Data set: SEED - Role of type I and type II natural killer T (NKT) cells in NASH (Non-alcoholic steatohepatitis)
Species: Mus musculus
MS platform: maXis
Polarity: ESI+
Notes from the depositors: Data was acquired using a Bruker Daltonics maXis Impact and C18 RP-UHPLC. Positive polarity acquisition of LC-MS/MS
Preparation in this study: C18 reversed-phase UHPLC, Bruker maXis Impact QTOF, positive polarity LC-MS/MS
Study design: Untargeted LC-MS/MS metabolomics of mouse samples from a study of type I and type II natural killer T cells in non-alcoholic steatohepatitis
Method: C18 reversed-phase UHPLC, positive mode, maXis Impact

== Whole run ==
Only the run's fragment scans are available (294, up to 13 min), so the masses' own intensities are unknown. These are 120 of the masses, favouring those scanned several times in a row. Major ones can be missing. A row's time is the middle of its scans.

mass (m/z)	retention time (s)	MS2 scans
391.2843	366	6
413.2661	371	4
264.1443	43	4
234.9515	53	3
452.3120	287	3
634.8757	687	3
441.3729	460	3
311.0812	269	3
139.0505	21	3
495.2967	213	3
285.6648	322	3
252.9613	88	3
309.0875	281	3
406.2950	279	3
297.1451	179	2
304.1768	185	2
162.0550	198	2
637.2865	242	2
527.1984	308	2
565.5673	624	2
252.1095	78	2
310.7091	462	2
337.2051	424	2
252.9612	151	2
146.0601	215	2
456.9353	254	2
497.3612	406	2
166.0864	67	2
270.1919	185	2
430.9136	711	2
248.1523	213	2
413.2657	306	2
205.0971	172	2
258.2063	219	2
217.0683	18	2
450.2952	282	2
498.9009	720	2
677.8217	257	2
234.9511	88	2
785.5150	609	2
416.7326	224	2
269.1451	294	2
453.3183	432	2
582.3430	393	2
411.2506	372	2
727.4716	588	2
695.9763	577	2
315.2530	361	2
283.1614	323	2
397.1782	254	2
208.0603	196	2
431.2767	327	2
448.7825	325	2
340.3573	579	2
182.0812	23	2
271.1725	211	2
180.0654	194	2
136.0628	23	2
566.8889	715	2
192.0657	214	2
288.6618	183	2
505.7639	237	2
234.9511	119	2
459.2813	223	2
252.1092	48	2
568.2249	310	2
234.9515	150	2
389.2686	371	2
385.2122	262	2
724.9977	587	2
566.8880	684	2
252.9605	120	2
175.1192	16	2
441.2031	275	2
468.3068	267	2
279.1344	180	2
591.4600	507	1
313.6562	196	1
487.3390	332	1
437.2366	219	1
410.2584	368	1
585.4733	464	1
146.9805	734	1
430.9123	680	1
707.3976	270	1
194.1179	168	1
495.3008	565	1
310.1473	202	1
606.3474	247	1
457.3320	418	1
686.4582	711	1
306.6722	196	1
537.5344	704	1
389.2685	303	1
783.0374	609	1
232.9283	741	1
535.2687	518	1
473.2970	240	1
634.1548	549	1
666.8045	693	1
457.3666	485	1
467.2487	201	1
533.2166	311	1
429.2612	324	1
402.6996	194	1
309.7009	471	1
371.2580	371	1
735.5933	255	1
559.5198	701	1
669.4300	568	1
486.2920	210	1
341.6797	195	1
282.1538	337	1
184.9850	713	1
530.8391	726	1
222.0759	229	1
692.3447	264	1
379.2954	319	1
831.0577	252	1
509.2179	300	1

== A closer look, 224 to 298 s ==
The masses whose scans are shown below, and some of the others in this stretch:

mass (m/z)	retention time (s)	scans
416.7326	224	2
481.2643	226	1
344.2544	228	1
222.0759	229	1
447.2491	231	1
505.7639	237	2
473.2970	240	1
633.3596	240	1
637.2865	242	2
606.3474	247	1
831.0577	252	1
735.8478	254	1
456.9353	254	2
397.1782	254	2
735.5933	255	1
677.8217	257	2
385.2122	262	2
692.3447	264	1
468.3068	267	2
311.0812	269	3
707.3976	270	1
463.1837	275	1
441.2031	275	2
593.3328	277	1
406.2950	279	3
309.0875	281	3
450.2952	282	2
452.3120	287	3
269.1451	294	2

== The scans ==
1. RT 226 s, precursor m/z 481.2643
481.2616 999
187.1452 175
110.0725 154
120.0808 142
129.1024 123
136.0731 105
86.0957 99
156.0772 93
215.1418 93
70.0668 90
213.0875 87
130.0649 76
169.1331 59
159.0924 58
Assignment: Best ion formula, uncertain: C21H38N4NaO7+. This ion alone may not settle the call. Confidence 0.73.
Peak formulas, by exact mass: m/z 86.0957 C5H12N+ | m/z 120.0808 C8H10N+ | m/z 129.1024 C6H13N2O+ | m/z 130.0649 C9H8N+ | m/z 136.0731 C6H11NNaO+ | m/z 156.0772 C6H10N3O2+ | m/z 159.0924 C10H11N2+ | m/z 169.1331 C9H17N2O+ | m/z 213.0875 C9H13N2O4+ | m/z 215.1418 C13H17N3+• | m/z 481.2616 C21H38N4NaO7+ precursor

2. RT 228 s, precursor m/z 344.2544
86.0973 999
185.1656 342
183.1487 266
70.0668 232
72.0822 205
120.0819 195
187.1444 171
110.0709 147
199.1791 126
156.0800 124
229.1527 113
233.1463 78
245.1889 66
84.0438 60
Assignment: Likely formula C17H33N3O4 ([M+H]+, ion C17H34N3O4+). This scan alone may not settle the call. Confidence 0.77.
Peak formulas, by exact mass: m/z 84.0438 C4H6NO+ | m/z 86.0973 C5H12N+ | m/z 110.0709 C5H8N3+ | m/z 156.0800 C11H10N+ | m/z 183.1487 C10H19N2O+ loss of C7H15NO3 | m/z 185.1656 C10H21N2O+ loss of C7H13NO3 | m/z 187.1444 C9H19N2O2+ loss of C8H15NO2

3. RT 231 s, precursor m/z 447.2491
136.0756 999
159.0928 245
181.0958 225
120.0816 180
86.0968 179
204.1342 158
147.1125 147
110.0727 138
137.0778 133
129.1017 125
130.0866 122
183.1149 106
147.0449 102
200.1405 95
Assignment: By mass alone: 147.1125 C6H15N2O2+, 136.0756 C8H10NO+, 130.0866 C6H12NO2+, 86.0968 C5H12N+.

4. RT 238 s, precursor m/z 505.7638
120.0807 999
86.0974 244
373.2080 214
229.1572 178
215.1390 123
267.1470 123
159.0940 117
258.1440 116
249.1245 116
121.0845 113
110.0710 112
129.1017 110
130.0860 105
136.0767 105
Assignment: By mass alone: 120.0807 C8H10N+, 110.0710 C5H8N3+.

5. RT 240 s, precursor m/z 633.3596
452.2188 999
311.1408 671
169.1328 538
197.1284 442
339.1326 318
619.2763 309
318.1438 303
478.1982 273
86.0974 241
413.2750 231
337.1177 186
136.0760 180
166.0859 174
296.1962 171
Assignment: Likely formula C31H48N6O8 ([M+H]+, ion C31H49N6O8+). Confidence 0.88. Class: Polypeptides. This scan alone may not settle the call.
Peak formulas, by exact mass: m/z 86.0974 C5H12N+ | m/z 136.0760 C8H10NO+ | m/z 166.0859 C9H12NO2+ | m/z 169.1328 C9H17N2O+ | m/z 197.1284 C10H17N2O2+ | m/z 296.1962 C15H26N3O3+ | m/z 311.1408 C21H17N3+• | m/z 318.1438 C14H18N6O3+• | m/z 337.1177 C19H17N2O4+ | m/z 413.2750 C20H37N4O5+ | m/z 452.2188 C27H32O6+•
Structure candidates for C31H48N6O8 [M+H]+, most likely first: CC(C)C(NC(=O)C(NC(=O)C(NC(=O)C1CCCN1C(=O)C(Cc1ccc(O)cc1)NC(=O)CN)C(C)C)C(C)C)C(=O)O (in silico) 16% | other 84%

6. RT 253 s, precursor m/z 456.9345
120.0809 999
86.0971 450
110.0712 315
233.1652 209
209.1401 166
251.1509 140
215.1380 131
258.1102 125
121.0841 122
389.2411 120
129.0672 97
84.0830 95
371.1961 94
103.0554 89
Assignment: By mass alone: 120.0809 C8H10N+, 110.0712 C5H8N3+, 86.0971 C5H12N+.

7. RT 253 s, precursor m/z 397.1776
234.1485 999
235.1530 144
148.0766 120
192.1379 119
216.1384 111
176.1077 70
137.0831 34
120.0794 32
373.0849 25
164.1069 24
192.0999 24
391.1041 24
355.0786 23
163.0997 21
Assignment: Best ion formula, uncertain: C19H29N2O5S+. Confidence 0.56.
Peak formulas, by exact mass: m/z 148.0766 C9H10NO+ | m/z 176.1077 C11H14NO+ | m/z 192.1379 C12H18NO+ | m/z 216.1384 C14H18NO+ loss of C5H11NO4S | m/z 234.1485 C14H20NO2+ loss of C5H9NO3S

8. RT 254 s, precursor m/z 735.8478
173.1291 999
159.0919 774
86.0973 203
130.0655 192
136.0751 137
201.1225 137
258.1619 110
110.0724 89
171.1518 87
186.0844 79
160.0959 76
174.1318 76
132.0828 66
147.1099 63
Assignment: By mass alone: 173.1291 C8H17N2O2+, 159.0919 C10H11N2+, 130.0655 C9H8N+.

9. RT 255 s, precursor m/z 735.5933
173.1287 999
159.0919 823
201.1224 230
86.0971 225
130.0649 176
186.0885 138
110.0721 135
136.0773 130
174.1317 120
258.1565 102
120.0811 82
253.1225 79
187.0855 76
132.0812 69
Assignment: By mass alone: 173.1287 C8H17N2O2+, 159.0919 C10H11N2+, 132.0812 C9H10N+, 130.0649 C9H8N+, 120.0811 C8H10N+, 86.0971 C5H12N+.

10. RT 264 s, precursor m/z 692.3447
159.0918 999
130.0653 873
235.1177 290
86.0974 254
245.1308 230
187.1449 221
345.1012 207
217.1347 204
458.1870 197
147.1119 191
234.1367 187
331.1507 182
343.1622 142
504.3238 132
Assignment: By mass alone: 159.0918 C10H11N2+, 130.0653 C9H8N+.

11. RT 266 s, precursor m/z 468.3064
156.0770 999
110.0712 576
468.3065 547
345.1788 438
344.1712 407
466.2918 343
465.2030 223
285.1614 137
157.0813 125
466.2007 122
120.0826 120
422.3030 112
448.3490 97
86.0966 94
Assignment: Best ion formula, uncertain: C24H42N3O6+. This scan alone may not settle the call.

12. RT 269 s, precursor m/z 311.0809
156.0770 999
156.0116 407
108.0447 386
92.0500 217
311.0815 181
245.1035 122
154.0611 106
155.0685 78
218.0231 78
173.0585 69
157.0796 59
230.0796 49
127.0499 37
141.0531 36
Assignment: [M+H]+ of C12H14N4O4S, probably Sulfadimethoxine, COc1cc(NS(=O)(=O)c2ccc(N)cc2)nc(OC)n1. Confidence 0.79. Class: Benzene and substituted derivatives.
Peak formulas, by exact mass: m/z 92.0500 C6H6N+ (piece *c1ccc(N)cc1) | m/z 108.0447 C6H6NO+ | m/z 154.0611 C6H8N3O2+ (piece *Nc1cc(OC)nc(OC)n1) | m/z 156.0116 C6H6NO2S+ (piece *S(=O)(=O)c1ccc(N)cc1) | m/z 156.0770 C6H10N3O2+ (piece *Nc1cc(OC)nc(OC)n1) | m/z 218.0231 C6H8N3O4S+ (piece *S(=O)(=O)Nc1cc(OC)nc(OC)n1) | m/z 245.1035 C12H13N4O2+ loss of H2O2S | m/z 311.0815 C12H15N4O4S+ precursor
Structure candidates for C12H14N4O4S [M+H]+, most likely first: Sulfadimethoxine, COc1cc(NS(=O)(=O)c2ccc(N)cc2)nc(OC)n1 79% | sulphamoprine, COc1cc(OC)nc(NS(=O)(=O)c2ccc(N)cc2)n1 9% | Sulfadoxine, COc1ncnc(NS(=O)(=O)c2ccc(N)cc2)c1OC 5% | other 7%

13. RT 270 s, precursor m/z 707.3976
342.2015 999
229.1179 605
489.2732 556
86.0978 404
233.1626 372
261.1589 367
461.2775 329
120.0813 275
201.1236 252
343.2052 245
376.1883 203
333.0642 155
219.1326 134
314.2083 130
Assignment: Likely formula C34H54N6O10 ([M+H]+, ion C34H55N6O10+). Confidence 0.86.
Peak formulas, by exact mass: m/z 120.0813 C8H10N+ | m/z 201.1236 C9H17N2O3+ | m/z 229.1179 C10H17N2O4+ | m/z 261.1589 C13H19N5O+• | m/z 314.2083 C15H28N3O4+

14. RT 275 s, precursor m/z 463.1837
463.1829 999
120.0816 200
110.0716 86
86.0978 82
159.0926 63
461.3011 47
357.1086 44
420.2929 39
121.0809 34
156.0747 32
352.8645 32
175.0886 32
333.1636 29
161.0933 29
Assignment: The ion is C24H28N2NaO6+. This ion alone may not settle the call.

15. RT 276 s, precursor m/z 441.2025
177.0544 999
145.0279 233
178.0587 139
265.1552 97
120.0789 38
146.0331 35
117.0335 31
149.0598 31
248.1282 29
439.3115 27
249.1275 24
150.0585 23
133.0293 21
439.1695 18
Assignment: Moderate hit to Diferuloyl putrescine, C(CCNC(=O)C=Cc1ccc(O)c(OC)c1)CNC(=O)C=Cc1ccc(O)c(OC)c1; C24H28N2O6 as [M+H]+. The formula is firmer than the structure. (Benzenoids / Phenols).
Peak formulas, by exact mass: m/z 117.0335 C8H5O+ | m/z 145.0279 C9H5O2+ | m/z 149.0598 C9H9O2+ | m/z 177.0544 C10H9O3+ | m/z 248.1282 C14H18NO3+ loss of C10H11NO3 | m/z 249.1275 C18H17O+ loss of C6H12N2O5 | m/z 265.1552 C14H21N2O3+ loss of C10H8O3

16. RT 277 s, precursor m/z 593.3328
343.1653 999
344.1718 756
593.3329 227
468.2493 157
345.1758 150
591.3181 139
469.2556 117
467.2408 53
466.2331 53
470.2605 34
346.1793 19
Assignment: Likely formula C33H44N4O6 ([M+H]+, ion C33H45N4O6+).

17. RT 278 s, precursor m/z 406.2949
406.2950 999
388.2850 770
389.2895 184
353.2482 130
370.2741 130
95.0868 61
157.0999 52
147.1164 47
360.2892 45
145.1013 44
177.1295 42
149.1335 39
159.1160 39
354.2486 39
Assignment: The ion is C24H40NO4+. This scan alone may not settle the call. Confidence 0.93.
Peak formulas, by exact mass: m/z 145.1013 C11H13+ | m/z 147.1164 C11H15+ | m/z 149.1335 C11H17+ | m/z 159.1160 C12H15+ | m/z 353.2482 C24H33O2+ loss of 2 H2O + NH3 | m/z 360.2892 C23H38NO2+ loss of CH2O2 | m/z 370.2741 C24H36NO2+ loss of 2 H2O | m/z 388.2850 C24H38NO3+ loss of H2O | m/z 406.2950 C24H40NO4+ precursor
Structure candidates for C24H39NO4 [M+H]+, most likely first: CC(CCC(=O)O)C1CCC2C3C(O)CC4CC(N)CCC4(C)C3CC(=O)C12C 8% | CC(CCC(N)=O)C1CCC2C3C(O)CC4CC(O)C=CC4(C)C3CC(O)C12C 4% | other 88%

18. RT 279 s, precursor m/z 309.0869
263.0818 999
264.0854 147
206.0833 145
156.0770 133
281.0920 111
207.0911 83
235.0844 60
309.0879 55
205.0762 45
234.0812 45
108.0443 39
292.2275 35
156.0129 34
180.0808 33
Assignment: [M+H]+ of C17H12N2O4, probably Flazin, O=C(O)c1cc2c([nH]c3ccccc32)c(-c2ccc(CO)o2)n1. Confidence 0.80. Class: Harmala alkaloids.
Peak formulas, by exact mass: m/z 205.0762 C14H9N2+ loss of C3H4O4 | m/z 206.0833 C14H10N2+• | m/z 207.0911 C14H11N2+ loss of C3H2O4 | m/z 263.0818 C16H11N2O2+ loss of CH2O2 | m/z 281.0920 C16H13N2O3+ loss of CO | m/z 309.0879 C17H13N2O4+ precursor
Structure candidates for C17H12N2O4 [M+H]+, most likely first: Flazin, O=C(O)c1cc2c([nH]c3ccccc32)c(-c2ccc(CO)o2)n1 80% | other 20%

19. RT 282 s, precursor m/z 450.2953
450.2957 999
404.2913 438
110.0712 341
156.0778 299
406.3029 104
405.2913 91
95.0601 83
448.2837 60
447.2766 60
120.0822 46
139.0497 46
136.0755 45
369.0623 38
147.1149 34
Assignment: Likely formula C24H39N3O5 ([M+H]+, ion C24H40N3O5+). Confidence 0.77. Class: Carboxylic acids and derivatives.
Peak formulas, by exact mass: m/z 95.0601 C5H7N2+ | m/z 110.0712 C5H8N3+ | m/z 136.0755 C8H10NO+ | m/z 139.0497 C6H7N2O2+ | m/z 156.0778 C6H10N3O2+ | m/z 404.2913 C23H38N3O3+ loss of CH2O2 | m/z 450.2957 C24H40N3O5+ precursor

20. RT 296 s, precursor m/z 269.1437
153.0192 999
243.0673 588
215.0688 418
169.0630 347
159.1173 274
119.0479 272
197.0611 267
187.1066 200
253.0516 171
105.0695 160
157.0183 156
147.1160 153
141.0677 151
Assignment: By mass alone: 159.1173 C12H15+.

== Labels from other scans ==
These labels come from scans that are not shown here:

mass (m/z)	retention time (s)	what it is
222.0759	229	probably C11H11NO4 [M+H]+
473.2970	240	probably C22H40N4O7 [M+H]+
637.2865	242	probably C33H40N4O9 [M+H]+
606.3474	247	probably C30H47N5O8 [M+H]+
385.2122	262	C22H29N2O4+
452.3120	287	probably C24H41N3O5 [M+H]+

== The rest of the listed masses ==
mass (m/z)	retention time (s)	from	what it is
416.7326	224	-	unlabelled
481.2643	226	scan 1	tentatively C21H38N4NaO7+
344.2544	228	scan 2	probably C17H33N3O4 [M+H]+
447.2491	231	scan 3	unlabelled
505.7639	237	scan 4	unlabelled
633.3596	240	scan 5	probably C31H48N6O8 [M+H]+
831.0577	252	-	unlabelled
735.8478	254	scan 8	unlabelled
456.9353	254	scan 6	unlabelled
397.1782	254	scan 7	tentatively C19H29N2O5S+
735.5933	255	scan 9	unlabelled
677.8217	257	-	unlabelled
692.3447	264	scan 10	unlabelled
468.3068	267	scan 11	tentatively C24H42N3O6+
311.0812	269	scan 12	likely Sulfadimethoxine, C12H14N4O4S [M+H]+, often an added standard
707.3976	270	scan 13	probably C34H54N6O10 [M+H]+
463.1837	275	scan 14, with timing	probably [M+Na]+ of the molecule that gives 441.2031 (tentatively Diferuloyl putrescine or an isomer)
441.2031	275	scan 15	tentatively Diferuloyl putrescine or an isomer, C24H28N2O6 [M+H]+
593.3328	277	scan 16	probably C33H44N4O6 [M+H]+
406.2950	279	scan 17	probably C24H40NO4+
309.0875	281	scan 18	likely Flazin, C17H12N2O4 [M+H]+
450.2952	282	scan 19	probably C24H39N3O5 [M+H]+
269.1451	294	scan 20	unlabelled

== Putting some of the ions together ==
- At 275 s, 2 masses probably come from one molecule, tentatively Diferuloyl putrescine or an isomer (C24H28N2O6): 441.2031 [M+H]+ and 463.1837 [M+Na]+.